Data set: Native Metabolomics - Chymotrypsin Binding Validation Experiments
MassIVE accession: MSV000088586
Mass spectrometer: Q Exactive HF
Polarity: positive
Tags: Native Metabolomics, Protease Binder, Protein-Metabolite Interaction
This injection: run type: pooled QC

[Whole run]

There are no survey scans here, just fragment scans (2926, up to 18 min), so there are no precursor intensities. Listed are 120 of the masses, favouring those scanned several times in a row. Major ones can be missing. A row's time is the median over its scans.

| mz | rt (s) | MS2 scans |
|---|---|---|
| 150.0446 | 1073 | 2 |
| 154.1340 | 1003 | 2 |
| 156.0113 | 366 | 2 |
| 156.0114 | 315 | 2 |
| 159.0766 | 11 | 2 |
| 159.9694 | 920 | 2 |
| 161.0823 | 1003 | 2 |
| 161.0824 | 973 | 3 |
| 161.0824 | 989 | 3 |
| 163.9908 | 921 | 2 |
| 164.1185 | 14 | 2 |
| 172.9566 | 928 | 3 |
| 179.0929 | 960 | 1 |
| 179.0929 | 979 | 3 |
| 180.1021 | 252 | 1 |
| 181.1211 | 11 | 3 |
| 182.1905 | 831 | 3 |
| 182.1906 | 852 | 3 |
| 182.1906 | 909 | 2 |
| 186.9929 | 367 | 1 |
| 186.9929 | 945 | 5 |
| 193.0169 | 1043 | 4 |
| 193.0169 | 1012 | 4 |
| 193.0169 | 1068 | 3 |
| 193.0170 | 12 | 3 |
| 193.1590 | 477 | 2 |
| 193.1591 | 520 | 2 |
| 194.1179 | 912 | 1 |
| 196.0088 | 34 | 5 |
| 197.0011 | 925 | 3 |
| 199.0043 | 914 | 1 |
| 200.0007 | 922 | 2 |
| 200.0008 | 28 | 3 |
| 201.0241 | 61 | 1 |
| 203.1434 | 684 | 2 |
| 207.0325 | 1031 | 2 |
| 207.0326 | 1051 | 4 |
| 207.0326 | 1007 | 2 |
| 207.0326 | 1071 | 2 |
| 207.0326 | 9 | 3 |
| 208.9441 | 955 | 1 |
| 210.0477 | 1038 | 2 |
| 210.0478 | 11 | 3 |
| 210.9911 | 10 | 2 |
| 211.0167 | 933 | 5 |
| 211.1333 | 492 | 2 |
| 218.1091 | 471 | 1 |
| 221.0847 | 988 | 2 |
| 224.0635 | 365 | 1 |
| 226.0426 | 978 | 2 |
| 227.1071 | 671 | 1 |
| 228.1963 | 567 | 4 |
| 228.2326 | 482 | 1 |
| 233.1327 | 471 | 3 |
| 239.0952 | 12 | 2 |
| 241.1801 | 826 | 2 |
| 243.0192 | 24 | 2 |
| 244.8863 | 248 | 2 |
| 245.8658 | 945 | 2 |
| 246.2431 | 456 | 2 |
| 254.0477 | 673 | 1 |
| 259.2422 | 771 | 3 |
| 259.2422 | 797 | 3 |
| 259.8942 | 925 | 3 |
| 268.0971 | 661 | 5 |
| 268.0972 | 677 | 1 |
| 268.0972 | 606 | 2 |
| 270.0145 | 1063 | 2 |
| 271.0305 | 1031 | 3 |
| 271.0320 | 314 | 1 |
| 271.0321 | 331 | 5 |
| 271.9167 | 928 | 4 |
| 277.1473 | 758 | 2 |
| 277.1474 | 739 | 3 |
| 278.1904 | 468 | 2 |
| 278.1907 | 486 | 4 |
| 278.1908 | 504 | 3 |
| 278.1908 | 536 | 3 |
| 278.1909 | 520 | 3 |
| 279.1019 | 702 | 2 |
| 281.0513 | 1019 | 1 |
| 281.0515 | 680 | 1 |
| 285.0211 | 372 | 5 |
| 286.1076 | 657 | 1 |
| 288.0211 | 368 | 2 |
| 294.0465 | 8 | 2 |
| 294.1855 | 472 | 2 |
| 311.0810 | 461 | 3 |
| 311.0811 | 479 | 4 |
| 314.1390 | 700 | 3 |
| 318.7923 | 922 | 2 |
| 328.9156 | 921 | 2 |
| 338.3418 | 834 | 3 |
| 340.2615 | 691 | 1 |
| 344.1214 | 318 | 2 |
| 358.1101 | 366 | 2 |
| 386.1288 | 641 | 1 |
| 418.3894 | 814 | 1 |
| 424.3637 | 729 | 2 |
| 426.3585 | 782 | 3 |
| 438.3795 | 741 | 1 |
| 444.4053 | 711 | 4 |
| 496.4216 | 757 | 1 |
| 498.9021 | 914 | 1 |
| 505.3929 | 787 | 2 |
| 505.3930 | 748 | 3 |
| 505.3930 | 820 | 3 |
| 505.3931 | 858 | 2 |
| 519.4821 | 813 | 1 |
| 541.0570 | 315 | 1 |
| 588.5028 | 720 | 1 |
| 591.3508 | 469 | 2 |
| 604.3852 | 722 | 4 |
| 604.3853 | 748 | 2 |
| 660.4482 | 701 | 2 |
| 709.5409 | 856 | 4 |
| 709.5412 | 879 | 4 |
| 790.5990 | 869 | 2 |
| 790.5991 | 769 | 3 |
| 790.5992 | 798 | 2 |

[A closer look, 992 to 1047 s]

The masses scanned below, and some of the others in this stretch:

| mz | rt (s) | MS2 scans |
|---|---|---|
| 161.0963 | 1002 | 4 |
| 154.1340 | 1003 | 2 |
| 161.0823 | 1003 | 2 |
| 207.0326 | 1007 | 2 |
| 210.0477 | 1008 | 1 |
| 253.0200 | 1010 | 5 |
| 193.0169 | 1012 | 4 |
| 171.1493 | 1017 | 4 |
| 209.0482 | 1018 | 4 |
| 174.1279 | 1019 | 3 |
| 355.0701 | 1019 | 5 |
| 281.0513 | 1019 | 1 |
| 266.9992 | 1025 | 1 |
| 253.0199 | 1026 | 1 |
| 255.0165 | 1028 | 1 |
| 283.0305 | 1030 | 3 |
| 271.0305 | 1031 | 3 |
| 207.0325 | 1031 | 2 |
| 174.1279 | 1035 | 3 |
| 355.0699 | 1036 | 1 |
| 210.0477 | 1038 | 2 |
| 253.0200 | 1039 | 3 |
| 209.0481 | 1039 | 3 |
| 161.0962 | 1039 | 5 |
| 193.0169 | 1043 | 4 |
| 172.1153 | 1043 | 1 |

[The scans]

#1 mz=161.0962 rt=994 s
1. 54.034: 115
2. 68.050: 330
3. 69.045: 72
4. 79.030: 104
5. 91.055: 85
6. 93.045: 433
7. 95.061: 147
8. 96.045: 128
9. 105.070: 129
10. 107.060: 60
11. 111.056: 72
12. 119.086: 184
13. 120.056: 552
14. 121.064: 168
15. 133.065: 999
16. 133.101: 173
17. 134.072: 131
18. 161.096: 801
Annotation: Best ion formula, uncertain: C11H13O+.

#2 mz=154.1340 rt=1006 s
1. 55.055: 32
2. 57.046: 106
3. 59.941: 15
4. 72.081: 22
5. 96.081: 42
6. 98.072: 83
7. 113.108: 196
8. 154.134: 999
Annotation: The ion is C8H16N3+. Confidence 1.00.
Fragment ions: 154.134: C8H16N3+ (precursor); 113.108: C6H13N2+ (C2H3N lost); 98.072: C4H8N3+ (C4H8 lost); 96.081: C6H10N+ (C2H6N2 lost); 72.081: C4H10N+ (C4H6N2 lost); 57.046: C2H5N2+ (C6H11N lost); 55.055: C4H7+ (C4H9N3 lost)

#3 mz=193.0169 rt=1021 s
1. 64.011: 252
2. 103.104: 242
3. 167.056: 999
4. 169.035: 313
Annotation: Reads as siloxane background ion. This scan alone may not settle the call. Confidence 0.93.

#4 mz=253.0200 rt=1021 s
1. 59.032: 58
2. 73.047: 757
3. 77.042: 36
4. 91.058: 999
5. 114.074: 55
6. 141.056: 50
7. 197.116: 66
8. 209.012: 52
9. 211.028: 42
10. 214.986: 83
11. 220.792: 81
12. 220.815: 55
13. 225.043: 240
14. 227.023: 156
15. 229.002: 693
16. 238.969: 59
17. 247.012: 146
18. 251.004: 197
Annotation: Reads as iron adduct ion (FeC7H17O4S+). Confidence 0.92.

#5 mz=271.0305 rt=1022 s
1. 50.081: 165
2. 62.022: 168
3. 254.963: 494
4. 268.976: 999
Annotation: Reads as inorganic or metal-containing ion. Confidence 0.65.

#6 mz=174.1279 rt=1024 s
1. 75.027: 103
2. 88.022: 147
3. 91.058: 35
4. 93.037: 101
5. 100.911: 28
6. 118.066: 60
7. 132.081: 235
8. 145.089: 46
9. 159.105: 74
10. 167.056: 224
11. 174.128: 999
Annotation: [M+H]+ of C12H15N; best candidate, uncertain: 2,2,4-Trimethyl-1,2-dihydroquinoline, CC1=CC(C)(C)Nc2ccccc21.

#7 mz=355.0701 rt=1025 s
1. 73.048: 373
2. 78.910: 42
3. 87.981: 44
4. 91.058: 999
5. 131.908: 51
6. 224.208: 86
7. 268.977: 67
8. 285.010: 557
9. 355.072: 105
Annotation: Reads as siloxane background ion. Confidence 0.95.

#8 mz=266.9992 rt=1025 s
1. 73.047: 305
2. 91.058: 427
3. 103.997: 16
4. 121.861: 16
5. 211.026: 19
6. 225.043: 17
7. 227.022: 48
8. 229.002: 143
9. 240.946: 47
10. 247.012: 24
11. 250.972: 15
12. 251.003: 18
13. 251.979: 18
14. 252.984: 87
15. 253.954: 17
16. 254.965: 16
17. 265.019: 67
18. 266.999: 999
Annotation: Reads as metal adduct ion. Confidence 0.59.

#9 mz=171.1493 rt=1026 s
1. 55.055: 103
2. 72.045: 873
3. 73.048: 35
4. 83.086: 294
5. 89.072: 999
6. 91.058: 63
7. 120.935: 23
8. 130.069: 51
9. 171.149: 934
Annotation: C9H19N2O+; most likely C9H18N2O as [M+H]+. No structure assigned. Confidence 0.90.
Structure candidates for C9H18N2O [M+H]+, most likely first: 3-Cyclohexyl-1,1-dimethylurea, CN(C)C(=O)NC1CCCCC1, p=0.14; none of these, p=0.86
Fragment ions: 171.149: C9H19N2O+ (precursor); 89.072: C3H9N2O+ (C6H10 lost); 83.086: C6H11+ (C3H8N2O lost); 72.045: C3H6NO+ (C6H13N lost); 55.055: C4H7+ (C5H12N2O lost)

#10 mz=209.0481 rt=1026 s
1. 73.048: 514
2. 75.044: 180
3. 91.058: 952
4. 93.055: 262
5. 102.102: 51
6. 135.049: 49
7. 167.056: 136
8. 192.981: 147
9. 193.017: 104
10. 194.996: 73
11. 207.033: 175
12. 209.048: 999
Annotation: Reads as metal adduct ion. Confidence 0.97.

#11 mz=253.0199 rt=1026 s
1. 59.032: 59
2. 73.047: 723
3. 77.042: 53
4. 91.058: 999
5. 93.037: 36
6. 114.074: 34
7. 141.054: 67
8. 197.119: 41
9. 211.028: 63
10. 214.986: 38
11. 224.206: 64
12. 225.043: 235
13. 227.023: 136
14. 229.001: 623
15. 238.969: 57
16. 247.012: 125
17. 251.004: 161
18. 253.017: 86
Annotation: Reads as iron adduct ion (FeC7H17O4S+). Confidence 0.92.

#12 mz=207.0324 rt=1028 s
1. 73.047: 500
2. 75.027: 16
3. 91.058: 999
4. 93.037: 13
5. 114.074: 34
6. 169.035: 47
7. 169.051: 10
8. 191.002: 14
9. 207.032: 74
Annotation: Reads as metal adduct ion. Confidence 0.89.

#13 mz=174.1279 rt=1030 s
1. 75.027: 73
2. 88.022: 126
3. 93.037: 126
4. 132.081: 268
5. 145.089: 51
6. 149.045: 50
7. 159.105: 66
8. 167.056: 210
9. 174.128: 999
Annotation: [M+H]+ of C12H15N; best candidate, uncertain: 2,2,4-Trimethyl-1,2-dihydroquinoline, CC1=CC(C)(C)Nc2ccccc21.

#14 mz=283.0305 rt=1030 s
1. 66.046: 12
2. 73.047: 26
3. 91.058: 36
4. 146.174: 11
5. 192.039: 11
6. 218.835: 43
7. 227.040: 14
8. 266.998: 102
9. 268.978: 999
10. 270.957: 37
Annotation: Reads as inorganic or metal-containing ion. Confidence 0.80.

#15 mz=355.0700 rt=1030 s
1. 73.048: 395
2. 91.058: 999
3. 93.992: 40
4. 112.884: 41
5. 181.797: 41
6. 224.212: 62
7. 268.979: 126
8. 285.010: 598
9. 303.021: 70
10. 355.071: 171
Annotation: Reads as siloxane background ion. Confidence 0.95.

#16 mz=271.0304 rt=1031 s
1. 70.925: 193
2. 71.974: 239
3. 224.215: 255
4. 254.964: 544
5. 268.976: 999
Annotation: Reads as inorganic or metal-containing ion. Confidence 0.65.

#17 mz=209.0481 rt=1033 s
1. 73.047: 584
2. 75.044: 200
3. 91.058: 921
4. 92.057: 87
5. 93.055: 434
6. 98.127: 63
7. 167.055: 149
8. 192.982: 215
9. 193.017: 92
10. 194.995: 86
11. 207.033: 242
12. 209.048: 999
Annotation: Reads as metal adduct ion. Confidence 0.97.

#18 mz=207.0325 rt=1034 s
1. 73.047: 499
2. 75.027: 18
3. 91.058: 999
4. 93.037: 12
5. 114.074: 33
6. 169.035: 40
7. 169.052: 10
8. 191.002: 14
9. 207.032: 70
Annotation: Reads as metal adduct ion. Confidence 0.89.

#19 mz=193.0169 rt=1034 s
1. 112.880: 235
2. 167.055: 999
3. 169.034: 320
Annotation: Reads as siloxane background ion. Confidence 0.95.

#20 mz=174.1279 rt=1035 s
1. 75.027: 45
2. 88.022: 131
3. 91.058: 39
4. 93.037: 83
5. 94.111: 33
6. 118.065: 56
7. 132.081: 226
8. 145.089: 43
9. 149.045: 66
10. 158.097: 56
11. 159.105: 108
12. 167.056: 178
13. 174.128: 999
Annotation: [M+H]+ of C12H15N; best candidate, uncertain: 2,2,4-Trimethyl-1,2-dihydroquinoline, CC1=CC(C)(C)Nc2ccccc21.

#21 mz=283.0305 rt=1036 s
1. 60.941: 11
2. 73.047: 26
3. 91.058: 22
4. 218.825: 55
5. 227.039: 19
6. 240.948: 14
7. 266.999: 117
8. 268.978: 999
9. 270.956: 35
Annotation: Reads as inorganic or metal-containing ion. Confidence 0.80.

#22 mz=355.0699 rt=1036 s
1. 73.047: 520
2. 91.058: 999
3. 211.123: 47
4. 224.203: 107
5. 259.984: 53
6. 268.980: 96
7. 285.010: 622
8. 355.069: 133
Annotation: Reads as siloxane background ion. Confidence 0.95.

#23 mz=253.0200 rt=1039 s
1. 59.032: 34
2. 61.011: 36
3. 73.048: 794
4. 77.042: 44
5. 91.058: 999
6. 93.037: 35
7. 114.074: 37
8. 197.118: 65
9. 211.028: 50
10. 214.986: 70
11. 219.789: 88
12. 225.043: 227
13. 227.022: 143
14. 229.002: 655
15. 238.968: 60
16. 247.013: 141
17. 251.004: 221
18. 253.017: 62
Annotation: Reads as iron adduct ion (FeC7H17O4S+). Confidence 0.92.

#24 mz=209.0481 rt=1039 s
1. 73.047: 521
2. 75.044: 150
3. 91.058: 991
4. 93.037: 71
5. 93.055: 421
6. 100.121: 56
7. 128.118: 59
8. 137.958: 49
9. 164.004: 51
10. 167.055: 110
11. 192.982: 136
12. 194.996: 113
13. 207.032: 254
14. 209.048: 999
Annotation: Reads as metal adduct ion. Confidence 0.97.

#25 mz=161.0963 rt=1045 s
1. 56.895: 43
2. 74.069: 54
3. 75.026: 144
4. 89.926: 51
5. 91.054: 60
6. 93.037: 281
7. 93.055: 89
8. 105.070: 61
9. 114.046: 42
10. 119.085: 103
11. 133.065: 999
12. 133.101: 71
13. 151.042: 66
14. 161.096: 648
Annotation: The ion is C11H13O+. Confidence 1.00.
Fragment ions: 161.096: C11H13O+ (precursor); 133.101: C10H13+ (CO lost); 133.065: C9H9O+ (C2H4 lost); 119.085: C9H11+ (C2H2O lost); 105.070: C8H9+ (C3H4O lost); 91.054: C7H7+ (C4H6O lost)

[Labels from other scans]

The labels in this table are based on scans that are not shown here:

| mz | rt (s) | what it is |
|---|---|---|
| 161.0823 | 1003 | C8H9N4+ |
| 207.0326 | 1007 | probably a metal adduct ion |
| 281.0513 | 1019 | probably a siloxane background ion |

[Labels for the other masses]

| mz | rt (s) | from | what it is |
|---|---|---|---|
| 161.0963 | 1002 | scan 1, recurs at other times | tentatively C11H13O+ (perhaps background, or a peak's tail) |
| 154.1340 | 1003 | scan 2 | C8H16N3+ |
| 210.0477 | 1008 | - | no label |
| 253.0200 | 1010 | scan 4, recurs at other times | probably an iron adduct ion (perhaps background, or a peak's tail) |
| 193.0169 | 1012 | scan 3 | probably a siloxane background ion |
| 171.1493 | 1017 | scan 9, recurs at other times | probably C9H18N2O [M+H]+ (perhaps background, or a peak's tail) |
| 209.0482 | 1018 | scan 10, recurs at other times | probably a metal adduct ion (perhaps background, or a peak's tail) |
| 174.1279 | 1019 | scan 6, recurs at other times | tentatively 2,2,4-Trimethyl-1,2-dihydroquinoline, C12H15N [M+H]+, usually a lab contaminant (perhaps background, or a peak's tail) |
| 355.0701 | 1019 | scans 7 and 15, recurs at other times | probably a siloxane background ion (perhaps background, or a peak's tail) |
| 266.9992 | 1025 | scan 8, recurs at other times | probably a metal adduct ion (perhaps background, or a peak's tail) |
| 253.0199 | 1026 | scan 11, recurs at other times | probably an iron adduct ion (perhaps background, or a peak's tail) |
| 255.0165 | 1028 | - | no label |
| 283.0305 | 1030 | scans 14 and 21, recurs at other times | probably an inorganic or metal-containing ion (perhaps background, or a peak's tail) |
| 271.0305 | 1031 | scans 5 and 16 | probably an inorganic or metal-containing ion |
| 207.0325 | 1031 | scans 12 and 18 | probably a metal adduct ion |
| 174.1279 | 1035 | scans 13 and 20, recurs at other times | tentatively 2,2,4-Trimethyl-1,2-dihydroquinoline, C12H15N [M+H]+, usually a lab contaminant (perhaps background, or a peak's tail) |
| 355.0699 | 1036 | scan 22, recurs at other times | probably a siloxane background ion (perhaps background, or a peak's tail) |
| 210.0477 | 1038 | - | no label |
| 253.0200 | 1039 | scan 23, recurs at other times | probably an iron adduct ion (perhaps background, or a peak's tail) |
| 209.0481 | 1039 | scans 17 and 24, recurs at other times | probably a metal adduct ion (perhaps background, or a peak's tail) |
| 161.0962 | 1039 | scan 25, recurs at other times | C11H13O+ (perhaps background, or a peak's tail) |
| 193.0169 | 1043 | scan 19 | probably a siloxane background ion |
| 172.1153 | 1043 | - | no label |